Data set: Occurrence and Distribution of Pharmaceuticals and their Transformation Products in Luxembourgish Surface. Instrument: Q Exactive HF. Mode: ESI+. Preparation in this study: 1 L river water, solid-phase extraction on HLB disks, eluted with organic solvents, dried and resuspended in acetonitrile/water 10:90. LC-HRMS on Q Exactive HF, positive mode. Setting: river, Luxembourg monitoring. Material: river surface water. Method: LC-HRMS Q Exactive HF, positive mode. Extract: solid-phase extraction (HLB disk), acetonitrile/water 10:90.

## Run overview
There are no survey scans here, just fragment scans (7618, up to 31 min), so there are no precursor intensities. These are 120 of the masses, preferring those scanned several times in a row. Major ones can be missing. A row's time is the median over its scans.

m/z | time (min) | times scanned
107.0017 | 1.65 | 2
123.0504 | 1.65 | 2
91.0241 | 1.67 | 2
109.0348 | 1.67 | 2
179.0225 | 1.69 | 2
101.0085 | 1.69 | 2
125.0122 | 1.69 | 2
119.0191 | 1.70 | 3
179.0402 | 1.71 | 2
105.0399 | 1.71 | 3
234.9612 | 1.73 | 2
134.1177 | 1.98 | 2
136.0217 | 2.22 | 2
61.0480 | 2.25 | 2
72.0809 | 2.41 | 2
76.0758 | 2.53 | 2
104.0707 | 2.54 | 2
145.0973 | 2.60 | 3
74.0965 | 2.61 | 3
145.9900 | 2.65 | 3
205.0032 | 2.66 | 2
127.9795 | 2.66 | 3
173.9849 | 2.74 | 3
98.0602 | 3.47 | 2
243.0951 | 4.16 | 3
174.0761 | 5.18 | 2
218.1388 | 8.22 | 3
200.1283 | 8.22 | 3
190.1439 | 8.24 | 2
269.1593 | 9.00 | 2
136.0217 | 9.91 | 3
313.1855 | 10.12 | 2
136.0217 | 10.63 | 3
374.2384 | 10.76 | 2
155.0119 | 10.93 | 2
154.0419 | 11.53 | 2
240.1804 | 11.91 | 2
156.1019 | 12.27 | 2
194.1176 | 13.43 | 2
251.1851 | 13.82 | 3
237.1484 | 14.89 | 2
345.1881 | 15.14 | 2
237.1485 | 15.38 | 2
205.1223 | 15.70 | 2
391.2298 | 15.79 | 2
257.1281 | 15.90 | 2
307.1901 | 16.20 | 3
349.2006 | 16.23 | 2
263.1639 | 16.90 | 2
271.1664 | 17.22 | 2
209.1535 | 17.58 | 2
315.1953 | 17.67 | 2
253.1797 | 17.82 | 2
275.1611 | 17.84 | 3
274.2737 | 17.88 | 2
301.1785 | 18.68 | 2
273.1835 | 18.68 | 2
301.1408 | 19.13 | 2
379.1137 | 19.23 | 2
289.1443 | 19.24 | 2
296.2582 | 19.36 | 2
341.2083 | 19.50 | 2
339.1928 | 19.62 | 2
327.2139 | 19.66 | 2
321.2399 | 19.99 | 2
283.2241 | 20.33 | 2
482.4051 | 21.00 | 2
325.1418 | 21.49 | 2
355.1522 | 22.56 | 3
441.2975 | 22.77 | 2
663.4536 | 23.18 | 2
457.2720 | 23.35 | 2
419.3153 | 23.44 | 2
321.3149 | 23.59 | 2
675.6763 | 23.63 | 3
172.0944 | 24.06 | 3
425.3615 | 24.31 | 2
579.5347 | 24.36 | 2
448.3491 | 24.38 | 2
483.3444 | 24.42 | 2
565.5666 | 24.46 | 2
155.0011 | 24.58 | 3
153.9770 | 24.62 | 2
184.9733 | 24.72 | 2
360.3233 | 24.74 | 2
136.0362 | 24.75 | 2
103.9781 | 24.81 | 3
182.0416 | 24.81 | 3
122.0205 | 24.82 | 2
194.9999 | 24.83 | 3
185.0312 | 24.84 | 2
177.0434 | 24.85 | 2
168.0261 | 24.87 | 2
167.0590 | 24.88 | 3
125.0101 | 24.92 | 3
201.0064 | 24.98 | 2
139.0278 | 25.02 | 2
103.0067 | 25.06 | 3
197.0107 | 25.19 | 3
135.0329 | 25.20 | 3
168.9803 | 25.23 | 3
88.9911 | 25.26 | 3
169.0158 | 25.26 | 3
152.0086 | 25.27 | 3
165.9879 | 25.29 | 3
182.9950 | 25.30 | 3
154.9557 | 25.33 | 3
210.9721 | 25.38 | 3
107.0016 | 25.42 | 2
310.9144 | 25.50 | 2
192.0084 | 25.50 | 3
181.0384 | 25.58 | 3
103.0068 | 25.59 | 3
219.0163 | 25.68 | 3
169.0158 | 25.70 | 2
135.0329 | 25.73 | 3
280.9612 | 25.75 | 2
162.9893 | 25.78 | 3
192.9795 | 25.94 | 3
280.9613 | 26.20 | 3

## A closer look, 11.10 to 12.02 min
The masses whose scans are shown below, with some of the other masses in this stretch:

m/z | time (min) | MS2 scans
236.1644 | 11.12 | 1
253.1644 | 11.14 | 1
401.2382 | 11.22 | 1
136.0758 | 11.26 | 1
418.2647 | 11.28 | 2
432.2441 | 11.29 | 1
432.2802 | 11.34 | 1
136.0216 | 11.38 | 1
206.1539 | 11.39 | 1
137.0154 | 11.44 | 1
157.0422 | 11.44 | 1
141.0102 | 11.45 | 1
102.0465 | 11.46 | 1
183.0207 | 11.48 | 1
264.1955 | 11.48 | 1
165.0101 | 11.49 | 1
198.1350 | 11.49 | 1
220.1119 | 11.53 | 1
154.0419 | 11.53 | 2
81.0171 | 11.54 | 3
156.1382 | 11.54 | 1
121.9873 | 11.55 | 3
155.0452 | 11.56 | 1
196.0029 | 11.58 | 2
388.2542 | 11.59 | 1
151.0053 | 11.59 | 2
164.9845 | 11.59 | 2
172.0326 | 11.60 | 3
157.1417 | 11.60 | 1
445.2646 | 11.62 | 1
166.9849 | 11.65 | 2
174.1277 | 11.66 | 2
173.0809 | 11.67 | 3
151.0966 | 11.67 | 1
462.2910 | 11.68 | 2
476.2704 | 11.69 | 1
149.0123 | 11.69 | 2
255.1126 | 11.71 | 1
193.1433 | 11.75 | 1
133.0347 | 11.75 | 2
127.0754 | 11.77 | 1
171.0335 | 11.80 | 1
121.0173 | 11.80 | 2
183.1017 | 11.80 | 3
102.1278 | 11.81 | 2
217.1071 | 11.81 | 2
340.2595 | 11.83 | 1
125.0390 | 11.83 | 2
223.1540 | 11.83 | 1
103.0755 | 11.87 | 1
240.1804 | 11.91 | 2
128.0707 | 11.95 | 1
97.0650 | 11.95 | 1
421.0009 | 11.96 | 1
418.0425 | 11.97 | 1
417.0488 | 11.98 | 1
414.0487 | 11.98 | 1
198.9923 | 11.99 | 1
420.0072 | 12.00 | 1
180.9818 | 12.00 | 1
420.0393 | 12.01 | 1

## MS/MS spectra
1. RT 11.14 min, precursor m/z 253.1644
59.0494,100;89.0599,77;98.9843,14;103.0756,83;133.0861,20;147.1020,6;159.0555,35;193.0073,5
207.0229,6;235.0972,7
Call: Assigned product ions: 103.0756 C5H11O2+, 89.0599 C4H9O2+, 59.0494 C3H7O+. [M+H]+ of C11H24O6. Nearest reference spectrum 2,5,8,11,14-Pentaoxahexadecan-16-ol, COCCOCCOCCOCCOCCO; the fit is partial, so an isomer is as likely. Compound class: Organooxygen compounds.

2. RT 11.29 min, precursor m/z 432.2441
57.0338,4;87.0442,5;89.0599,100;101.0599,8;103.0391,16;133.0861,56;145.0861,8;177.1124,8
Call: Tentative composition C17H38NO11+. Estimated probability 0.69.
Chance of each structure for C17H34O11 [M+NH4]+:
O=C(O)OCCOCCOCCOCCOCCOCCOCCOCCO: 49%
other: 51%

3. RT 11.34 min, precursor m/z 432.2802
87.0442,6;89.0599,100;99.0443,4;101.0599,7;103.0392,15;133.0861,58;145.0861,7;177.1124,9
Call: Assigned ions: 177.1124 C8H17O4+, 133.0861 C6H13O3+, 103.0392 C4H7O3+, 89.0599 C4H9O2+. [M+NH4]+ of C18H38O10: Nonaethylene glycol, OCCOCCOCCOCCOCCOCCOCCOCCOCCO, or an isomer much like it. Estimated probability 0.91. Likely class: Organooxygen compounds.
Chance of each structure for C18H38O10 [M+NH4]+:
Nonaethylene glycol, OCCOCCOCCOCCOCCOCCOCCOCCOCCO: 42%
other: 58%

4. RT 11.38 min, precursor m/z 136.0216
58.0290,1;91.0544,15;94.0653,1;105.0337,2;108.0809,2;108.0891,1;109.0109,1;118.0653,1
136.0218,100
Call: Tentative composition C7H6NS+.

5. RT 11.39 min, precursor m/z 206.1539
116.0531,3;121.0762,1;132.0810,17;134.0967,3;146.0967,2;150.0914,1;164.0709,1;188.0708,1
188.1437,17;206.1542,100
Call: Peaks explained: 188.1437 C13H18N+, 150.0914 C9H12NO+, 146.0967 C10H12N+, 134.0967 C9H12N+, 132.0810 C9H10N+. Likely formula C13H19NO ([M+H]+, ion C13H20NO+). Estimated probability 0.89.

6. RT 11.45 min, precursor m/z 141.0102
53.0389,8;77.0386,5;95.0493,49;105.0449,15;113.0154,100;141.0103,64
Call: Likely formula C7H5ClO ([M+H]+, ion C7H6ClO+). Estimated probability 0.98. Likely class: Benzene and substituted derivatives.
Chance of each structure for C7H5ClO [M+H]+:
4-Chlorobenzaldehyde, O=Cc1ccc(Cl)cc1: 24%
2-Chlorobenzaldehyde, O=Cc1ccccc1Cl: 13%
3-chlorobenzaldehyde, O=Cc1cccc(Cl)c1: 10%
other: 53%

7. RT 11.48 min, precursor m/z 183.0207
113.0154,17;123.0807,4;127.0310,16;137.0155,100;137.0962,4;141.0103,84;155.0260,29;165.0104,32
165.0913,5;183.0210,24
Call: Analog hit: Tropic acid | O=C(O)C(CO)c1ccccc1 | [M+H-H2O]+ | delta +33.9610 | +Cl -H. Ion formula C9H8ClO2+. Suggests a chlorinated form. The formula is firmer than the structure.

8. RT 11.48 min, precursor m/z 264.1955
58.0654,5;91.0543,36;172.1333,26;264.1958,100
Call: Likely formula C16H26NO2 ([M]+, ion C16H26NO2+). Estimated probability 0.93.
Chance of each structure:
COC(=O)CCCCC[N+](C)(C)Cc1ccccc1 as [M]+ (in silico): 21%
methyl 6-[benzyl(ethyl)amino]hexanoate, CCN(CCCCCC(=O)OC)Cc1ccccc1 as [M+H]+: 9%
other: 70%

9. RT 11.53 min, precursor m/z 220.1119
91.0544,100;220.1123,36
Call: The ion is C16H14N+. Estimated probability 0.98.

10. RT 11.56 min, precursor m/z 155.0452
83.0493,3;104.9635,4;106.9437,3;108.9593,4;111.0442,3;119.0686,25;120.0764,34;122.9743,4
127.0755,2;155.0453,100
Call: Precursor loses HCl to 119.0686. The ion is C8H9ClN+. What was isolated is the M+1 isotope of that ion.

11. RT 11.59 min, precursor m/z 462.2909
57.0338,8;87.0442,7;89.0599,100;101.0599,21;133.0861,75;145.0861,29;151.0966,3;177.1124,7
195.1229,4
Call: Assigned ions: 133.0861 C6H13O3+, 89.0599 C4H9O2+. Likely formula C19H40O11 ([M+NH4]+, ion C19H44NO11+). Estimated probability 0.99.
Chance of each structure for C19H40O11 [M+NH4]+:
OCCOCCOCCOCCOCC(O)COCCOCCOCCOCCO (in silico): 6%
OCCOCCOCCOCCOCCOCC(O)COCCOCCOCCO (in silico): 5%
other: 89%

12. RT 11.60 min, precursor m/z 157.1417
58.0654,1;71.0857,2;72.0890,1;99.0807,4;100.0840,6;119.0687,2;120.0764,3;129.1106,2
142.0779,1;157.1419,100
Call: Precursor loses C2H4 to 129.1106. Tentative composition C9H18NO+. What was isolated is the M+1 isotope of that ion.

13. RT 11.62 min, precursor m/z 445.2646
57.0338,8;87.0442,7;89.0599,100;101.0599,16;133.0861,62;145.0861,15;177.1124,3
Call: Appears at about the same time as scan 11, and the two masses fit one molecule, C19H40O11, as [M+NH4]+ there and [M+H]+ here. The ion is then C19H41O11+.

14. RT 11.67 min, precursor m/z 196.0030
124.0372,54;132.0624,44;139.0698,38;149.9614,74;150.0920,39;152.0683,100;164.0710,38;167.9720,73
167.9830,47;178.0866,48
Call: Reads as iron adduct ion (FeC4H12O5+). A better scan would help confirm this. Estimated probability 0.95.

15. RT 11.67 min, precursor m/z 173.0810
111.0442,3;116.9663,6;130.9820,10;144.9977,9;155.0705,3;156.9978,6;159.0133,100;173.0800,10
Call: Tentative composition C8H13O4+. The call may need more than this one scan. Some main peaks are unassigned, so the spectrum may be mixed.

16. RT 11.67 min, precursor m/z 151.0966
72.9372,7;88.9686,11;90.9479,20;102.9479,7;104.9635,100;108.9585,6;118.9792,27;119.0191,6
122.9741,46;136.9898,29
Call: Likely formula C6H14O4 ([M+H]+, ion C6H15O4+). Some main peaks are unassigned, so the spectrum may be mixed.

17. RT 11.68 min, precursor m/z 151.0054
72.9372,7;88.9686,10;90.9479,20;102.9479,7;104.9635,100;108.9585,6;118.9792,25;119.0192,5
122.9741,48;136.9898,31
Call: Reads as inorganic or metal-containing ion. Estimated probability 0.80.

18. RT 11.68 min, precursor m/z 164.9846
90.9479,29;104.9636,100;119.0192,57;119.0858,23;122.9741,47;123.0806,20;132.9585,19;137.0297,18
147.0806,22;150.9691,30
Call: Reads as iron adduct ion (FeC3H9O4+). A better scan would help confirm this. Estimated probability 0.95.

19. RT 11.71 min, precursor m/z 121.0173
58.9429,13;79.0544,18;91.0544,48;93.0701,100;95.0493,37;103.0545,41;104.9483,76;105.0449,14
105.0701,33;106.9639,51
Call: Unknown.

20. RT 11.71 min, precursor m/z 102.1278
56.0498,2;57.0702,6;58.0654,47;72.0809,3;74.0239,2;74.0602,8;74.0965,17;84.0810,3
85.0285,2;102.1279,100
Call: Precursor loses C2H4 to 74.0965, C2H7N to 57.0702. Peaks explained: 74.0965 C4H12N+, 58.0654 C3H8N+. [M+H]+ of C6H15N; best candidate, uncertain: Triethylamine, CCN(CC)CC. Estimated probability 0.54. Likely class: Organonitrogen compounds.
Chance of each structure for C6H15N [M+H]+:
Triethylamine, CCN(CC)CC: 54%
other: 46%

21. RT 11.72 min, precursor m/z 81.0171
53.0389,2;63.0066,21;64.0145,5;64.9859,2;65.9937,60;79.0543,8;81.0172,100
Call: Precursor loses H2O to 63.0066.

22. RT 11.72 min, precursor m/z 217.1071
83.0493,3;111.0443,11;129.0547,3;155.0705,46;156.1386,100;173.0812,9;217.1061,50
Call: The ion is C10H17O5+. A better scan would help confirm this.

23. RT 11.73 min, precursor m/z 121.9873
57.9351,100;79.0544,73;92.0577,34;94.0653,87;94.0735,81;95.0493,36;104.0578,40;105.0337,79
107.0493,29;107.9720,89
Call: Not annotated.

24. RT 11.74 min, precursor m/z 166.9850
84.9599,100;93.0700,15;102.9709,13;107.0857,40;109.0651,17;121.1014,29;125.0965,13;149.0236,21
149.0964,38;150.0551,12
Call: No annotation.

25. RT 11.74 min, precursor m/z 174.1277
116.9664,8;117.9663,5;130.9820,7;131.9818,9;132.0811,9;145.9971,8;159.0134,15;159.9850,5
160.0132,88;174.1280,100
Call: Precursor loses C3H6 to 132.0811. Tentative composition C12H16N+. This ion alone may not settle the call.

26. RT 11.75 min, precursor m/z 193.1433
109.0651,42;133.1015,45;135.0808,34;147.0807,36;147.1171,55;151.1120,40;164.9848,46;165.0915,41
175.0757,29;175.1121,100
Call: The ion is C9H21O4+. A better scan would help confirm this.

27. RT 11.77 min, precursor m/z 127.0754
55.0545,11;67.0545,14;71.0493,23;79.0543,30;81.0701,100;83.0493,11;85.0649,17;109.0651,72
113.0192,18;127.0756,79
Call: The ion is C7H11O2+. Estimated probability 1.00.

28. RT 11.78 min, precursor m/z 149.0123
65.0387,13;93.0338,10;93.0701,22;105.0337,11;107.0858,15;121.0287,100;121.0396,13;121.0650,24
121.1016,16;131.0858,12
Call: No confident match or formula.

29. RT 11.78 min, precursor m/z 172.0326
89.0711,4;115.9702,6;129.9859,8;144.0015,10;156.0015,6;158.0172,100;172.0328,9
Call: Reads as metal adduct ion. Estimated probability 0.56.

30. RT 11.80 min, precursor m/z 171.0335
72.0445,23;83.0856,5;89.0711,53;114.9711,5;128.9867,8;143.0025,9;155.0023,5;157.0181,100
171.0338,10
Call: Reads as calcium adduct ion (CaC7H10NNa+). Estimated probability 0.72.

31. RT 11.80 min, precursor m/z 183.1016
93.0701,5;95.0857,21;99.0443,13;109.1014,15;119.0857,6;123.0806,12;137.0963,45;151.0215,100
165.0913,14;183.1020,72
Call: Precursor loses H2O to 165.0913, CH2O2 to 137.0963, C2H4O2 to 123.0806, C2H2O3 to 109.1014. Likely formula C10H14O3 ([M+H]+, ion C10H15O3+). Estimated probability 0.86.
Chance of each structure for C10H14O3 [M+H]+:
5-oxo-1,2-campholide, CC12CC(=O)C(CC(=O)O1)C2(C)C: 5%
C=C(C)C1CCC2OC(=O)CC2O1: 4%
2,2,3-trimethyl-4,8-dioxatricyclo[4.2.1.03,7]nonan-5-one, CC1(C)C2CC3C(=O)OC1(C)C3O2: 3%
other: 88%

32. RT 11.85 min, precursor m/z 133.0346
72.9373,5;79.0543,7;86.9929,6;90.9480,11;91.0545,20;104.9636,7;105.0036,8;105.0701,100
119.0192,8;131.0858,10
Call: Unassigned.

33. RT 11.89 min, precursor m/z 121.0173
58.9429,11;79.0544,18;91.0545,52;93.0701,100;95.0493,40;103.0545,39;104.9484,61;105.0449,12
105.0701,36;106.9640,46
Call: No confident match or formula.

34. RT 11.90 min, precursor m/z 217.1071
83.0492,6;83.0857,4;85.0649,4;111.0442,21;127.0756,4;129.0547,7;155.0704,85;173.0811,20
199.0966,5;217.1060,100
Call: Fragment formulas: 173.0811 C8H13O4+, 155.0704 C8H11O3+, 129.0547 C6H9O3+, 111.0442 C6H7O2+. [M+H]+ of C10H16O5; a weak lead is Lactone G (AA-DEG), O=C1CCCCC(=O)OCCOCCO1 or something close to it. Estimated probability 0.60.
Chance of each structure for C10H16O5 [M+H]+:
Lactone G (AA-DEG), O=C1CCCCC(=O)OCCOCCO1: 46%
other: 54%

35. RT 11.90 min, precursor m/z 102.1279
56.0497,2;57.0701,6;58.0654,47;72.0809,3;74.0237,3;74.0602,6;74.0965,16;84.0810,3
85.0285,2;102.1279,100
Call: Precursor loses C2H4 to 74.0965, C2H7N to 57.0701. Fragment formulas: 74.0965 C4H12N+, 72.0809 C4H10N+, 58.0654 C3H8N+, 57.0701 C4H9+. [M+H]+ of C6H15N; best candidate, uncertain: Triethylamine, CCN(CC)CC. Estimated probability 0.54. Likely class: Organonitrogen compounds.
Chance of each structure for C6H15N [M+H]+:
Triethylamine, CCN(CC)CC: 54%
other: 46%

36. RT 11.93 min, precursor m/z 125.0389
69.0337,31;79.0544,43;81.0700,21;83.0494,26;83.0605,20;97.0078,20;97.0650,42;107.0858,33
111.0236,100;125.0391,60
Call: Precursor loses C2H4 to 97.0078.

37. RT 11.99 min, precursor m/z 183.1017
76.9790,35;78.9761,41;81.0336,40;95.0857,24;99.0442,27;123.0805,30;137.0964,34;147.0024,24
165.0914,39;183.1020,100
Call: Precursor loses H2O to 165.0914, CH2O2 to 137.0964, C2H4O2 to 123.0805. Likely formula C10H14O3 ([M+H]+, ion C10H15O3+). Estimated probability 0.82.

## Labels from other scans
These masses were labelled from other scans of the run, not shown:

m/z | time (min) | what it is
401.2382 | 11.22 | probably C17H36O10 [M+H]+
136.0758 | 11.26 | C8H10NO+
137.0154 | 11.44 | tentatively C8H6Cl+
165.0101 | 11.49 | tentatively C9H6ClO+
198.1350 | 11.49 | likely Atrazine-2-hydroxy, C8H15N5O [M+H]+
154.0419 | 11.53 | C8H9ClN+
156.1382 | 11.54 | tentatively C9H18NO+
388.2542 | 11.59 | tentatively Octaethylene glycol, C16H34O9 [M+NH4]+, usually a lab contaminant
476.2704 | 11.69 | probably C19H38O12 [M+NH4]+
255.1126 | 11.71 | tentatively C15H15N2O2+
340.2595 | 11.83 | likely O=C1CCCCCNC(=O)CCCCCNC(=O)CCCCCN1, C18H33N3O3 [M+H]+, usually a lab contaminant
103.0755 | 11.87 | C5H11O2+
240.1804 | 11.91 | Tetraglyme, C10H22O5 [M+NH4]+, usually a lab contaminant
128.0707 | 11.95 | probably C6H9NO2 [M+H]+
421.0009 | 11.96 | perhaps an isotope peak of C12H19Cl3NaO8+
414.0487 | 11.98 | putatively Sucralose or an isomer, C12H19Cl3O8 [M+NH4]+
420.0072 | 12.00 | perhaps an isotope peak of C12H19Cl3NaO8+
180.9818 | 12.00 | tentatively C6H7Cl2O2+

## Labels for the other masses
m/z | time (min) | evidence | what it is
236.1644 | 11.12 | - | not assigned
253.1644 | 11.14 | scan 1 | tentatively 2,5,8,11,14-Pentaoxahexadecan-16-ol or an isomer, C11H24O6 [M+H]+, usually a lab contaminant
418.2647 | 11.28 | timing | probably [M+NH4]+ of the molecule that gives 401.2382 (C17H36O10)
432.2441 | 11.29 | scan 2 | tentatively C17H38NO11+
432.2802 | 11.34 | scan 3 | Nonaethylene glycol or an isomer, C18H38O10 [M+NH4]+, usually a lab contaminant
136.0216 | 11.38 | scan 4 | tentatively C7H6NS+
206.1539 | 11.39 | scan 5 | probably C13H19NO [M+H]+
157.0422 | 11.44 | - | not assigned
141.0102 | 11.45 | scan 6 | probably C7H5ClO [M+H]+
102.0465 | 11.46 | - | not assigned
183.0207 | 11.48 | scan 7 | C9H8ClO2+
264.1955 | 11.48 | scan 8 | probably C16H26NO2 [M]+
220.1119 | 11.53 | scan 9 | C16H14N+
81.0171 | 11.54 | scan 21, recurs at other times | not assigned (perhaps background, or a peak's tail)
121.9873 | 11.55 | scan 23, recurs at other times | not assigned (perhaps background, or a peak's tail)
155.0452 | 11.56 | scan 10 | perhaps an isotope peak of C8H9ClN+
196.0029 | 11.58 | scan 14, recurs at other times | probably an iron adduct ion (perhaps background, or a peak's tail)
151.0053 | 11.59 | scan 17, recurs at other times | probably an inorganic or metal-containing ion (perhaps background, or a peak's tail)
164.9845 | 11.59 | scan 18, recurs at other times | probably an iron adduct ion (perhaps background, or a peak's tail)
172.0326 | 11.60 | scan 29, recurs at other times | probably a metal adduct ion (perhaps background, or a peak's tail)
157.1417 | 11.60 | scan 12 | perhaps an isotope peak of C9H18NO+
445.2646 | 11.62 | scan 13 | probably C19H40O11 [M+H]+
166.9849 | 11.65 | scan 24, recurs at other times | not assigned (perhaps background, or a peak's tail)
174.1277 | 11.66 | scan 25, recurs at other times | tentatively C12H16N+ (perhaps background, or a peak's tail)
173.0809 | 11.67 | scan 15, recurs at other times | tentatively C8H13O4+ (the spectrum may be mixed) (perhaps background, or a peak's tail)
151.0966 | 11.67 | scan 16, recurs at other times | probably C6H14O4 [M+H]+ (the spectrum may be mixed) (perhaps background, or a peak's tail)
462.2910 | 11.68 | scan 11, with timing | probably [M+NH4]+ of the molecule that gives 445.2646 (C19H40O11)
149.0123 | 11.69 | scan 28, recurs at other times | not assigned (perhaps background, or a peak's tail)
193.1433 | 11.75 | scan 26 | probably C9H21O4+
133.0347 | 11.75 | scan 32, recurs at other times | not assigned (perhaps background, or a peak's tail)
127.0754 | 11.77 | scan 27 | C7H11O2+
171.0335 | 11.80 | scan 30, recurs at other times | probably a calcium adduct ion (perhaps background, or a peak's tail)
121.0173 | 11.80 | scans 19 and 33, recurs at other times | not assigned (perhaps background, or a peak's tail)
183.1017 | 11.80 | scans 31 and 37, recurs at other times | probably C10H14O3 [M+H]+ (perhaps background, or a peak's tail)
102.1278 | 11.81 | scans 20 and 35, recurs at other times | tentatively Triethylamine, C6H15N [M+H]+, usually a lab contaminant (perhaps background, or a peak's tail)
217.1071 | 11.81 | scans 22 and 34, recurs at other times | tentatively Lactone G (AA-DEG) or an isomer, C10H16O5 [M+H]+, usually a lab contaminant (perhaps background, or a peak's tail)
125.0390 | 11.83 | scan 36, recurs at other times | not assigned (perhaps background, or a peak's tail)
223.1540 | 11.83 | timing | probably [M+H]+ of the molecule that gives 240.1804 (Tetraglyme), usually a lab contaminant
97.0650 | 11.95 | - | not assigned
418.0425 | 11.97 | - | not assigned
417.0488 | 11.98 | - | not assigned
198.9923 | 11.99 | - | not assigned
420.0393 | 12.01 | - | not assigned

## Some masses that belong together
- At 11.22 min, 2 masses probably come from one molecule, C17H36O10: 401.2382 [M+H]+ and 418.2647 [M+NH4]+.
- At 11.62 min, 2 masses probably come from one molecule, C19H40O11: 445.2646 [M+H]+ and 462.2910 [M+NH4]+.
- At 11.91 min, 2 masses probably come from one molecule, Tetraglyme (C10H22O5), usually a lab contaminant: 240.1804 [M+NH4]+ and 223.1540 [M+H]+.